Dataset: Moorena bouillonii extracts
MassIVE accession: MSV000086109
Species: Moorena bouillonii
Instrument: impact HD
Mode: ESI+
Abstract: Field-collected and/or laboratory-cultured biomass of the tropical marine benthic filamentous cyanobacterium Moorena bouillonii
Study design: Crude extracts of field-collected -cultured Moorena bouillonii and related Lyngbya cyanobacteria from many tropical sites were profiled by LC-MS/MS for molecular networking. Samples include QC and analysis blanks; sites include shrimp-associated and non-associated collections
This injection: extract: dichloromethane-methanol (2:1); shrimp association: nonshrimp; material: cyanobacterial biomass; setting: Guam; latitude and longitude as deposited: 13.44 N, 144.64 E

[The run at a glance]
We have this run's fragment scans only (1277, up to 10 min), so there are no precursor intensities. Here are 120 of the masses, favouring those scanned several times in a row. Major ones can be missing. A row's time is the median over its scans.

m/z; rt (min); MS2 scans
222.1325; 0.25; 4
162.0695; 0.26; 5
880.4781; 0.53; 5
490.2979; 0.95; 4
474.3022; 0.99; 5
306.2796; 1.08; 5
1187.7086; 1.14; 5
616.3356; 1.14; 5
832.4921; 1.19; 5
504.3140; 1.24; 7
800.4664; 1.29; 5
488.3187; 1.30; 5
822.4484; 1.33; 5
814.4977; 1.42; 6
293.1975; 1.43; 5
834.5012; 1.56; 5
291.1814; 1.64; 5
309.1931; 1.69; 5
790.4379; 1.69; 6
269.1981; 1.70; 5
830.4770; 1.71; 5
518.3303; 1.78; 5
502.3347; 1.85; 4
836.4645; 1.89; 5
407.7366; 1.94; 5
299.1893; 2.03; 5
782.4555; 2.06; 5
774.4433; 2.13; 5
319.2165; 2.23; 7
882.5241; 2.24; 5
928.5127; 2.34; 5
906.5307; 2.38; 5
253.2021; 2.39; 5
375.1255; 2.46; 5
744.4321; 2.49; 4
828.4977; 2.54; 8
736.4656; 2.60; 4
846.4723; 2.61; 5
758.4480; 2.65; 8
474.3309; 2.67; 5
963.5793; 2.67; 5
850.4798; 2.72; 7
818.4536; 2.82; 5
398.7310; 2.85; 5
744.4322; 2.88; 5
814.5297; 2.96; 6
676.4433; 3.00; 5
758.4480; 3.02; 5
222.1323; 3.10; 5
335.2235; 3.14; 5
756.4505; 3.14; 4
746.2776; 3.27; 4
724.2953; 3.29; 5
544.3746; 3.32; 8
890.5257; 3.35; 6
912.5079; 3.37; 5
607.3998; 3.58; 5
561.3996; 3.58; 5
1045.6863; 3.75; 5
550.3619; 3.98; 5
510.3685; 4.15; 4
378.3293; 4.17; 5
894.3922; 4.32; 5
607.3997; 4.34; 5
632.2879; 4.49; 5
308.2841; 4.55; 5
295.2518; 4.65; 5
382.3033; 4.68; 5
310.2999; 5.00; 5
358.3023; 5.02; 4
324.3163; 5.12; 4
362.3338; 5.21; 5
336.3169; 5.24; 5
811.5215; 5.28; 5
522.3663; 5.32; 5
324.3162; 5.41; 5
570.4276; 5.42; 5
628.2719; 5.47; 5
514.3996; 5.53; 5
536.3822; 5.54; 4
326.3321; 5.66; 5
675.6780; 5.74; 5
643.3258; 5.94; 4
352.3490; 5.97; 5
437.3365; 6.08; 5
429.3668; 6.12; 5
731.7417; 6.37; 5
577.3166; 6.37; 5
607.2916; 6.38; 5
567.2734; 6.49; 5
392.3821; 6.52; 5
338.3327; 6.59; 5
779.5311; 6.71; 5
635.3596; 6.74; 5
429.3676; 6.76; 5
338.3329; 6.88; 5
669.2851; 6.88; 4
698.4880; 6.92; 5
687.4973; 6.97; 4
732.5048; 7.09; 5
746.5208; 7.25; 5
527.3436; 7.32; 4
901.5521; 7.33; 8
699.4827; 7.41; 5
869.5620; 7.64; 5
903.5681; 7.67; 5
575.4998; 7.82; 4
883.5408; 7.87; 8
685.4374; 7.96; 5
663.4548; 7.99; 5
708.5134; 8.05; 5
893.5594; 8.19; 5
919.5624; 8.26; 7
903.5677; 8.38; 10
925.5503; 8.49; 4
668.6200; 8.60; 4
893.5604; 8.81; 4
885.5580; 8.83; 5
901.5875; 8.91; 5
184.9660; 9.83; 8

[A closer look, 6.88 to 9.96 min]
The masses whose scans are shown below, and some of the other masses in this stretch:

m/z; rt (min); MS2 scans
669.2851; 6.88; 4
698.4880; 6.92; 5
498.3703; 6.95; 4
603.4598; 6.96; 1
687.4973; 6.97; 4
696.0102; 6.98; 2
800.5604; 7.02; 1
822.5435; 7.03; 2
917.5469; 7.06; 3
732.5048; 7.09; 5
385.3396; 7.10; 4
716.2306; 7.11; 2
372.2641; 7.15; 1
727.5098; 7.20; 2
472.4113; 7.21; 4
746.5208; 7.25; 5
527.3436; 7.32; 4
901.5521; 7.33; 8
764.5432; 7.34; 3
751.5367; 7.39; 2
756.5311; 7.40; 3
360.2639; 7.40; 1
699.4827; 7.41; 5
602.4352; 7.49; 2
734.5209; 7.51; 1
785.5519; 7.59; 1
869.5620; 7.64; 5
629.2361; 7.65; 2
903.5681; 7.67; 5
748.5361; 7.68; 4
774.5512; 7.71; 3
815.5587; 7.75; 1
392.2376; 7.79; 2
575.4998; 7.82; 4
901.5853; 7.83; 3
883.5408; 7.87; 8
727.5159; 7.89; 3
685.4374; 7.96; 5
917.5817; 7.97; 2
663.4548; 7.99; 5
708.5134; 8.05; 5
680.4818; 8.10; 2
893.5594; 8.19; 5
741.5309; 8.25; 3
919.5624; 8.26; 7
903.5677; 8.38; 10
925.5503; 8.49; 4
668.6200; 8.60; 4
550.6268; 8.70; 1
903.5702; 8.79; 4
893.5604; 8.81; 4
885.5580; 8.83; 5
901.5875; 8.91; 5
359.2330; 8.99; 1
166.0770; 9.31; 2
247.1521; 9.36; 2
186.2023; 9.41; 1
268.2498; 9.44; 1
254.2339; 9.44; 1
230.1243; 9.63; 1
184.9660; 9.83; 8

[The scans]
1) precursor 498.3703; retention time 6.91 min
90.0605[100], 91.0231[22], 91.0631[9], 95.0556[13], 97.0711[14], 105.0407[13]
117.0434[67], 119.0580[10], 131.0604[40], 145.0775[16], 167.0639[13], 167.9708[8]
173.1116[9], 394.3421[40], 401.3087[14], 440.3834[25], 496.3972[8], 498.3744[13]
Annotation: Small ions: 131.0604 C8H7N2+.

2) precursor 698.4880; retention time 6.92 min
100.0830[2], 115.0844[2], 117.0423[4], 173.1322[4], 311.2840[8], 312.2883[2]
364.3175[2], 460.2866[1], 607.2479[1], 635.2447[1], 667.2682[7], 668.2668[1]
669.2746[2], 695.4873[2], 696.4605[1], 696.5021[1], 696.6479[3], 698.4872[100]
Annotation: Small ions: 173.1322 C13H17+.

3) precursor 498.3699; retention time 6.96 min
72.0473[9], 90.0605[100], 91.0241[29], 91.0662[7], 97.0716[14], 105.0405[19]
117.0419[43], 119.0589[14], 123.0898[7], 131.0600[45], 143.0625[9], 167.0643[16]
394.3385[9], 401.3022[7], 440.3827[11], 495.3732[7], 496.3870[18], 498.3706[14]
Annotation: Small ions: 131.0600 C8H7N2+.

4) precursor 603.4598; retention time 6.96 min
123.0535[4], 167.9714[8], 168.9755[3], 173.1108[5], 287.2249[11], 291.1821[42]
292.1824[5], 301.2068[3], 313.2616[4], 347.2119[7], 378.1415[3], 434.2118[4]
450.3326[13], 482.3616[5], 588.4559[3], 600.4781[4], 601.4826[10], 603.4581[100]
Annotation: Not annotated.

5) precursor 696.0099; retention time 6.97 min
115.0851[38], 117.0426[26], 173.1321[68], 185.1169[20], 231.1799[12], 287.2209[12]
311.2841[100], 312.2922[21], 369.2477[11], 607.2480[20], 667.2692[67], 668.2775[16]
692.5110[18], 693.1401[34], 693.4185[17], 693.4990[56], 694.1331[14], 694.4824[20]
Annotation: Small ions: 173.1321 C13H17+.

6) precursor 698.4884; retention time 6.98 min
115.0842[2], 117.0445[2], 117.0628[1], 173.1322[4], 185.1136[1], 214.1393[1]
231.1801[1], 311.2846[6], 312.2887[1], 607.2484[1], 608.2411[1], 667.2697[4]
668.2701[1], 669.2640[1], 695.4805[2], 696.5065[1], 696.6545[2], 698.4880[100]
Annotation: Small ions: 173.1322 C13H17+, 117.0445 C7H5N2+.

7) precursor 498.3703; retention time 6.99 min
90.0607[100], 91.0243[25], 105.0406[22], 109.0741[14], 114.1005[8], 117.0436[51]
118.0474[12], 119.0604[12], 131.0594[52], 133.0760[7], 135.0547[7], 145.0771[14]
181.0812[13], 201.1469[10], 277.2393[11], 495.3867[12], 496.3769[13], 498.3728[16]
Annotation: Small ions: 133.0760 C8H9N2+, 119.0604 C7H7N2+.

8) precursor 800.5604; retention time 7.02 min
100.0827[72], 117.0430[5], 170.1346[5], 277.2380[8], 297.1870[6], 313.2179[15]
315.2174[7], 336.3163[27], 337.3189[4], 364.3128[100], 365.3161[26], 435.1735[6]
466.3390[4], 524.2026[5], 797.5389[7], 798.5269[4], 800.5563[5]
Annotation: Ion formula probably C47H79NO7P+.

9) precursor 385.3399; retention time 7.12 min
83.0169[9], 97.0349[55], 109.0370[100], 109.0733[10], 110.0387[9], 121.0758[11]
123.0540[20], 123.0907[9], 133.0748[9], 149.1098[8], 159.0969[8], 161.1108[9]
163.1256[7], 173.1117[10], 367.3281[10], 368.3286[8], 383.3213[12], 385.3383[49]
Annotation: Neutral losses: H2O to 367.3281. Small ions: 121.0758 C7H9N2+.

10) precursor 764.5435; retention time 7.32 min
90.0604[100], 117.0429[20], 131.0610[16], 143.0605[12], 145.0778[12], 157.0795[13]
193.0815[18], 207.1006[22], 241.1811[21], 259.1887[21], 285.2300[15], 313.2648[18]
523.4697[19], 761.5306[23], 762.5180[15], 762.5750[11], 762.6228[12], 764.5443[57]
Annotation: Small ions: 143.0605 C9H7N2+, 131.0610 C8H7N2+.

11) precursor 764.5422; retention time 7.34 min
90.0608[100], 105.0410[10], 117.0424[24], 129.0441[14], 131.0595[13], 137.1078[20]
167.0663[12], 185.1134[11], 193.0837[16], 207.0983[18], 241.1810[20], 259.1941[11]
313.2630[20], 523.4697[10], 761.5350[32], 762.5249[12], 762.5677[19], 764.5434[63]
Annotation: Small ions: 137.1078 C8H13N2+, 129.0441 C8H5N2+.

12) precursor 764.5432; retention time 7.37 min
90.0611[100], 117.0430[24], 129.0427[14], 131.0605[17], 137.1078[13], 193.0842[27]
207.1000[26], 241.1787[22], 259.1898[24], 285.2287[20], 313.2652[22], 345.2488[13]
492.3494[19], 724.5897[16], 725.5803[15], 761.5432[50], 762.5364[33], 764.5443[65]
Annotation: Small ions: 137.1078 C8H13N2+, 131.0605 C8H7N2+.

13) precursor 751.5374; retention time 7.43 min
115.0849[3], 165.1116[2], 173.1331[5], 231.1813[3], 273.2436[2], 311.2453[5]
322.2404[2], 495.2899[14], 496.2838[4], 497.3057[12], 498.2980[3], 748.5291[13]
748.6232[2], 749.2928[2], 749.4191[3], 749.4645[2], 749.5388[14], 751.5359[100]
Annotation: Small ions: 173.1331 C13H17+.

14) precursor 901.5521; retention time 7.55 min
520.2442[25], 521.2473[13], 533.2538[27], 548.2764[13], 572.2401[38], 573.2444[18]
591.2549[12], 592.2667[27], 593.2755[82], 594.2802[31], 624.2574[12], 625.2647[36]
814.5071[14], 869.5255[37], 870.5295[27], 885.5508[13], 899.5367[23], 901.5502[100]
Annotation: Neutral losses: CH4O to 869.5255.

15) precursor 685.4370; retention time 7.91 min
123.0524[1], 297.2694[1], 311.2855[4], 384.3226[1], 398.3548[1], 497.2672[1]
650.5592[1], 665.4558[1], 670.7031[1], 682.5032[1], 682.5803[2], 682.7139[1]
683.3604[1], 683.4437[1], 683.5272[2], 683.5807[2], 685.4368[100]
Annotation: Composition C42H63NaO4P+; not identified further. Another ion of the same compound would help confirm this.

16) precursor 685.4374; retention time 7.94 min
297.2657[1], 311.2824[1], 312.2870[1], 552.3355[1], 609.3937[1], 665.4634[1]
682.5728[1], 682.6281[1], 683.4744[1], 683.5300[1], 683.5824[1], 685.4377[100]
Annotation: Ion formula probably C42H63NaO4P+. Another ion of the same compound would help confirm this.

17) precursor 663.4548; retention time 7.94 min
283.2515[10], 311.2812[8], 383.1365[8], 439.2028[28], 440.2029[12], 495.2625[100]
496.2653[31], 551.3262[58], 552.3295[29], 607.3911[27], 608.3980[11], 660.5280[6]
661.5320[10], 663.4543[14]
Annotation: Composition C42H64O4P+; not identified further. This scan alone may not settle the call.

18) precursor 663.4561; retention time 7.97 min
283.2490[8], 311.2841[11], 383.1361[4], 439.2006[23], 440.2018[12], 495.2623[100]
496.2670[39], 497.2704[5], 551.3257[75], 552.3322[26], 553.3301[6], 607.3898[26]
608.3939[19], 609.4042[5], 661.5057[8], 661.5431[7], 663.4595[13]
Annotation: Composition C42H64O4P+; not identified further. This scan alone may not settle the call.

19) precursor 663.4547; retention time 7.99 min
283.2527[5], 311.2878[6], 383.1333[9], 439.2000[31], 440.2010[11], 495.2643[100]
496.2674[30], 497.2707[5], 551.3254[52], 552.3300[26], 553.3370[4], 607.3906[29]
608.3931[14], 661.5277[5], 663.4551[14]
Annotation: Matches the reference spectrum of Tris(2,4-di-tert-butylphenyl)phosphate. Formula C42H63O4P, ion [M+H]+, structure CC(C)(C)c1ccc(OP(=O)(Oc2ccc(C(C)(C)C)cc2C(C)(C)C)Oc2ccc(C(C)(C)C)cc2C(C)(C)C)c(C(C)(C)C)c1. Compound class: Organic phosphoric acids and derivatives.
Peak formulas, by exact mass: 495.2643 C30H40O4P+; 607.3906 C38H56O4P+ (loss of C4H8); 663.4551 precursor

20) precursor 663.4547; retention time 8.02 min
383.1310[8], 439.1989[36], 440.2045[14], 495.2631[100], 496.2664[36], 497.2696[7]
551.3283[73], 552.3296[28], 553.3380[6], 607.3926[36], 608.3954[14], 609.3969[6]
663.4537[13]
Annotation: Putatively Tris(2,4-di-tert-butylphenyl)phosphate (C42H63O4P, [M+H]+): c1cc(C(C)(C)C)cc(C(C)(C)C)c1OP(=O)(Oc1ccc(C(C)(C)C)cc1C(C)(C)C)Oc1ccc(C(C)(C)C)cc1C(C)(C)C.
Peak formulas, by exact mass: 551.3283 C34H48O4P+; 607.3926 C38H56O4P+ (loss of C4H8); 663.4537 precursor

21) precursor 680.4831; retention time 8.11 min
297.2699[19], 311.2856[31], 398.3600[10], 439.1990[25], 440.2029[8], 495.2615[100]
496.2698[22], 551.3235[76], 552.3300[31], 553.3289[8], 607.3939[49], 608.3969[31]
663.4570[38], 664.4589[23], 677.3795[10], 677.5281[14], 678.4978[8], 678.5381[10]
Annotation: Ion formula probably C42H67NO4P+. This scan alone may not settle the call.

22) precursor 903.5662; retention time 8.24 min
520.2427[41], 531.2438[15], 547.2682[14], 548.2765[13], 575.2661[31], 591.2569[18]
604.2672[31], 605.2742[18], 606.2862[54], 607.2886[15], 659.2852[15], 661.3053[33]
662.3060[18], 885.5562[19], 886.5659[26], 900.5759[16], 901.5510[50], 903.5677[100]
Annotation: Ion formula probably C55H75N4O7+. The call may need more than this one scan. Estimated probability 0.52.
Peak formulas, by exact mass: 520.2427 C29H34N3O6+; 547.2682 C33H39O7+; 548.2765 C31H38N3O6+; 575.2661 C35H35N4O4+; 605.2742 C36H37N4O5+; 606.2862 C38H40NO6+; 659.2852 C41H41NO7+•; 661.3053 C41H43NO7+•; 903.5677 precursor

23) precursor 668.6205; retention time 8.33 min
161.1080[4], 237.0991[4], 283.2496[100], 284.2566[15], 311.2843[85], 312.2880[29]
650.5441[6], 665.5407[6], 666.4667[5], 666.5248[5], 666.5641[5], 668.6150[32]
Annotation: Ion formula probably C41H82NO5+. The call may need more than this one scan.

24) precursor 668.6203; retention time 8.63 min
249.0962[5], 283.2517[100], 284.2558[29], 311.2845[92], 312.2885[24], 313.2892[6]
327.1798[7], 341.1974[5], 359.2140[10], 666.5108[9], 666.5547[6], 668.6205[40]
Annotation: Ion formula probably C41H82NO5+. The call may need more than this one scan.

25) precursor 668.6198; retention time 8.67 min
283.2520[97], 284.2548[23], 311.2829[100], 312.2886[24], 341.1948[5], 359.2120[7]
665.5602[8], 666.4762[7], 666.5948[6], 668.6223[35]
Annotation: Ion formula probably C41H82NO5+. The call may need more than this one scan.

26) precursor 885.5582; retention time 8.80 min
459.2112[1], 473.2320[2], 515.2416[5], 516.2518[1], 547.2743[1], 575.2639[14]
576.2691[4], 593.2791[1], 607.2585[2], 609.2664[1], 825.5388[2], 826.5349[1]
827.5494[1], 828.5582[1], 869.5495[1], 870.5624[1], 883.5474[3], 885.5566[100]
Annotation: Ion formula probably C55H73N4O6+. The call may need more than this one scan. Estimated probability 0.58.
Peak formulas, by exact mass: 459.2112 C36H27+; 575.2639 C35H35N4O4+; 827.5494 C53H71N4O4+ (loss of C2H2O2); 885.5566 precursor

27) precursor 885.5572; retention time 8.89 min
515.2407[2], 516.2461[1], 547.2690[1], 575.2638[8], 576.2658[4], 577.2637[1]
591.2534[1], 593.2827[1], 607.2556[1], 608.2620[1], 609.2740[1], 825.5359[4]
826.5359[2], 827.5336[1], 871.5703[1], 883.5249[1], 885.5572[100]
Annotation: Ion formula probably C55H73N4O6+. The call may need more than this one scan. Estimated probability 0.52.
Peak formulas, by exact mass: 515.2407 C30H33N3O5+•; 547.2690 C34H35N4O3+; 575.2638 C35H35N4O4+; 607.2556 C35H35N4O6+; 827.5336 C54H71N2O5+ (loss of CH2N2O); 885.5572 precursor

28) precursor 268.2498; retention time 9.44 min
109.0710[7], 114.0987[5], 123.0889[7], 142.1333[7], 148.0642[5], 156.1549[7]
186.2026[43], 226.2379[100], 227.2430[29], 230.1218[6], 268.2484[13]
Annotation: Neutral losses: C2H2O to 226.2379. Small ions: 142.1333 C7H16N3+.

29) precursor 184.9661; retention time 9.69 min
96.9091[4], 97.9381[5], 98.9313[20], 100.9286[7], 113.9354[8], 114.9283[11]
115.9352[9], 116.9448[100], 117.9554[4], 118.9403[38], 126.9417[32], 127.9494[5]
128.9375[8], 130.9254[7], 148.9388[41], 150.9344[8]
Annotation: Reads as inorganic or metal-containing ion. Estimated probability 0.80.

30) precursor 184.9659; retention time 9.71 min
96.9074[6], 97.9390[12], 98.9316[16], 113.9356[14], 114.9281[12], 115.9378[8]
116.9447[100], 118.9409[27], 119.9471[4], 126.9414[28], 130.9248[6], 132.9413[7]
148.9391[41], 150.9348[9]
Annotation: Reads as inorganic or metal-containing ion. Estimated probability 0.80.

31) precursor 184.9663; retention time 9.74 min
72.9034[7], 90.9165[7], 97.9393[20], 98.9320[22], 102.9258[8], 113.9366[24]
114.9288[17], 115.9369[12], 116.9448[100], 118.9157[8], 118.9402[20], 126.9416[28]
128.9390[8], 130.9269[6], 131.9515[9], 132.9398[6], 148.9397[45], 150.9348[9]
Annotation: Reads as inorganic or metal-containing ion. Estimated probability 0.80.

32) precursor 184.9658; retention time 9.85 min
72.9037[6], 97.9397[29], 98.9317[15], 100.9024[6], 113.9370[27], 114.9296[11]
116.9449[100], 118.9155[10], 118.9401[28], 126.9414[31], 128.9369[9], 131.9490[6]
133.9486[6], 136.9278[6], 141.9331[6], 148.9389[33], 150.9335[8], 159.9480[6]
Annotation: Reads as inorganic or metal-containing ion. Estimated probability 0.80.

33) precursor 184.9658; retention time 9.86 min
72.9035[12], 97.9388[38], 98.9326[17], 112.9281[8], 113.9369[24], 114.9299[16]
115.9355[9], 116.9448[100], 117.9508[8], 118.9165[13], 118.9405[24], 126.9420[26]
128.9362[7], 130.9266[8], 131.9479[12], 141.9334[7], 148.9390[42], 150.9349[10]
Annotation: Reads as inorganic or metal-containing ion. Estimated probability 0.80.

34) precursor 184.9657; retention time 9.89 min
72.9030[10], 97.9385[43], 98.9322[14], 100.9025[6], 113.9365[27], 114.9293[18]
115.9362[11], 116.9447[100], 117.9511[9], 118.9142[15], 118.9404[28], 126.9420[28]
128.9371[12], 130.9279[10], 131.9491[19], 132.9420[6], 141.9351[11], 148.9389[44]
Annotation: Reads as inorganic or metal-containing ion. Estimated probability 0.80.

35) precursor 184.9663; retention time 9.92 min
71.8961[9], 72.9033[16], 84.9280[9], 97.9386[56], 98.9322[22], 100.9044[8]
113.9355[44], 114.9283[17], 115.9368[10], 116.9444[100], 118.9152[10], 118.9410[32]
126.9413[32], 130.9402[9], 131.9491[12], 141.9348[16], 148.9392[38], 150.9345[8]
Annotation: Reads as inorganic or metal-containing ion. Estimated probability 0.80.

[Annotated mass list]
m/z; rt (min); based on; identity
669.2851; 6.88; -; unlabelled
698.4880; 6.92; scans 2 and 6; unlabelled
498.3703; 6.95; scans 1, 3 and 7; unlabelled
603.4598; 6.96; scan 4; unlabelled
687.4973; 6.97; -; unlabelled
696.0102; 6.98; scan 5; unlabelled
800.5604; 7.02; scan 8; tentatively C47H79NO7P+
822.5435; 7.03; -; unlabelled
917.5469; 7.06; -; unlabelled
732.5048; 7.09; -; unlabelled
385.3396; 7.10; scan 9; unlabelled
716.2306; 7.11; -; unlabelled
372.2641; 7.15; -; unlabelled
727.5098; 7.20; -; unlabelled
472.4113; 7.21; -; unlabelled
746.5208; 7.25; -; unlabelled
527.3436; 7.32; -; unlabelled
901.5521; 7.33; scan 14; unlabelled
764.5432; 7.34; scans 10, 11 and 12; unlabelled
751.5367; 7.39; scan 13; unlabelled
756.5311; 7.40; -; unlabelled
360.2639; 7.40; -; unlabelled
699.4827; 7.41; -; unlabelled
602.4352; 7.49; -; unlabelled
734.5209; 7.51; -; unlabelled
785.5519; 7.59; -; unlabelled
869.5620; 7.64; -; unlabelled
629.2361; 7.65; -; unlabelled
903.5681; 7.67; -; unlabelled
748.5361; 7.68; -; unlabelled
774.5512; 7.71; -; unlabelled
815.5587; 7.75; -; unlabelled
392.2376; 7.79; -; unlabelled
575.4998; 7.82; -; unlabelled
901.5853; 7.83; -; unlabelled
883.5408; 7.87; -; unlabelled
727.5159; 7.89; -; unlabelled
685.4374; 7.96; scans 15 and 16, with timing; probably [M+Na]+ of the molecule that gives 663.4548 (putatively Tris(2,4-di-tert-butylphenyl)phosphate), usually a lab contaminant
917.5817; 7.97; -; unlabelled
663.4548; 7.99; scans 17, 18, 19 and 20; putatively Tris(2,4-di-tert-butylphenyl)phosphate, C42H63O4P [M+H]+, usually a lab contaminant
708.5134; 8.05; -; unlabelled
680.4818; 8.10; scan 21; tentatively C42H67NO4P+
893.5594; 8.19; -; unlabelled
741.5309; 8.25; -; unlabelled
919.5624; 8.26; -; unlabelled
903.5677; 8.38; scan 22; tentatively C55H75N4O7+
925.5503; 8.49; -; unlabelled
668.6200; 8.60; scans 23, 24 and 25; tentatively C41H82NO5+
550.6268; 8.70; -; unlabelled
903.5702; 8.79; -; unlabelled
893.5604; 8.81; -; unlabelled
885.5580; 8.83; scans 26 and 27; tentatively C55H73N4O6+
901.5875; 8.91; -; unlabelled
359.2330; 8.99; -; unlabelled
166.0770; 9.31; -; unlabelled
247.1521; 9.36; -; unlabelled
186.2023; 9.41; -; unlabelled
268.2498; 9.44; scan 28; unlabelled
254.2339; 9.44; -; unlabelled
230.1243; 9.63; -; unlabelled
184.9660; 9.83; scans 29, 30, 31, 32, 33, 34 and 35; probably an inorganic or metal-containing ion

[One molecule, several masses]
- At 7.99 min, 2 masses probably come from one molecule, putatively Tris(2,4-di-tert-butylphenyl)phosphate (C42H63O4P), usually a lab contaminant: 663.4548 [M+H]+ and 685.4374 [M+Na]+.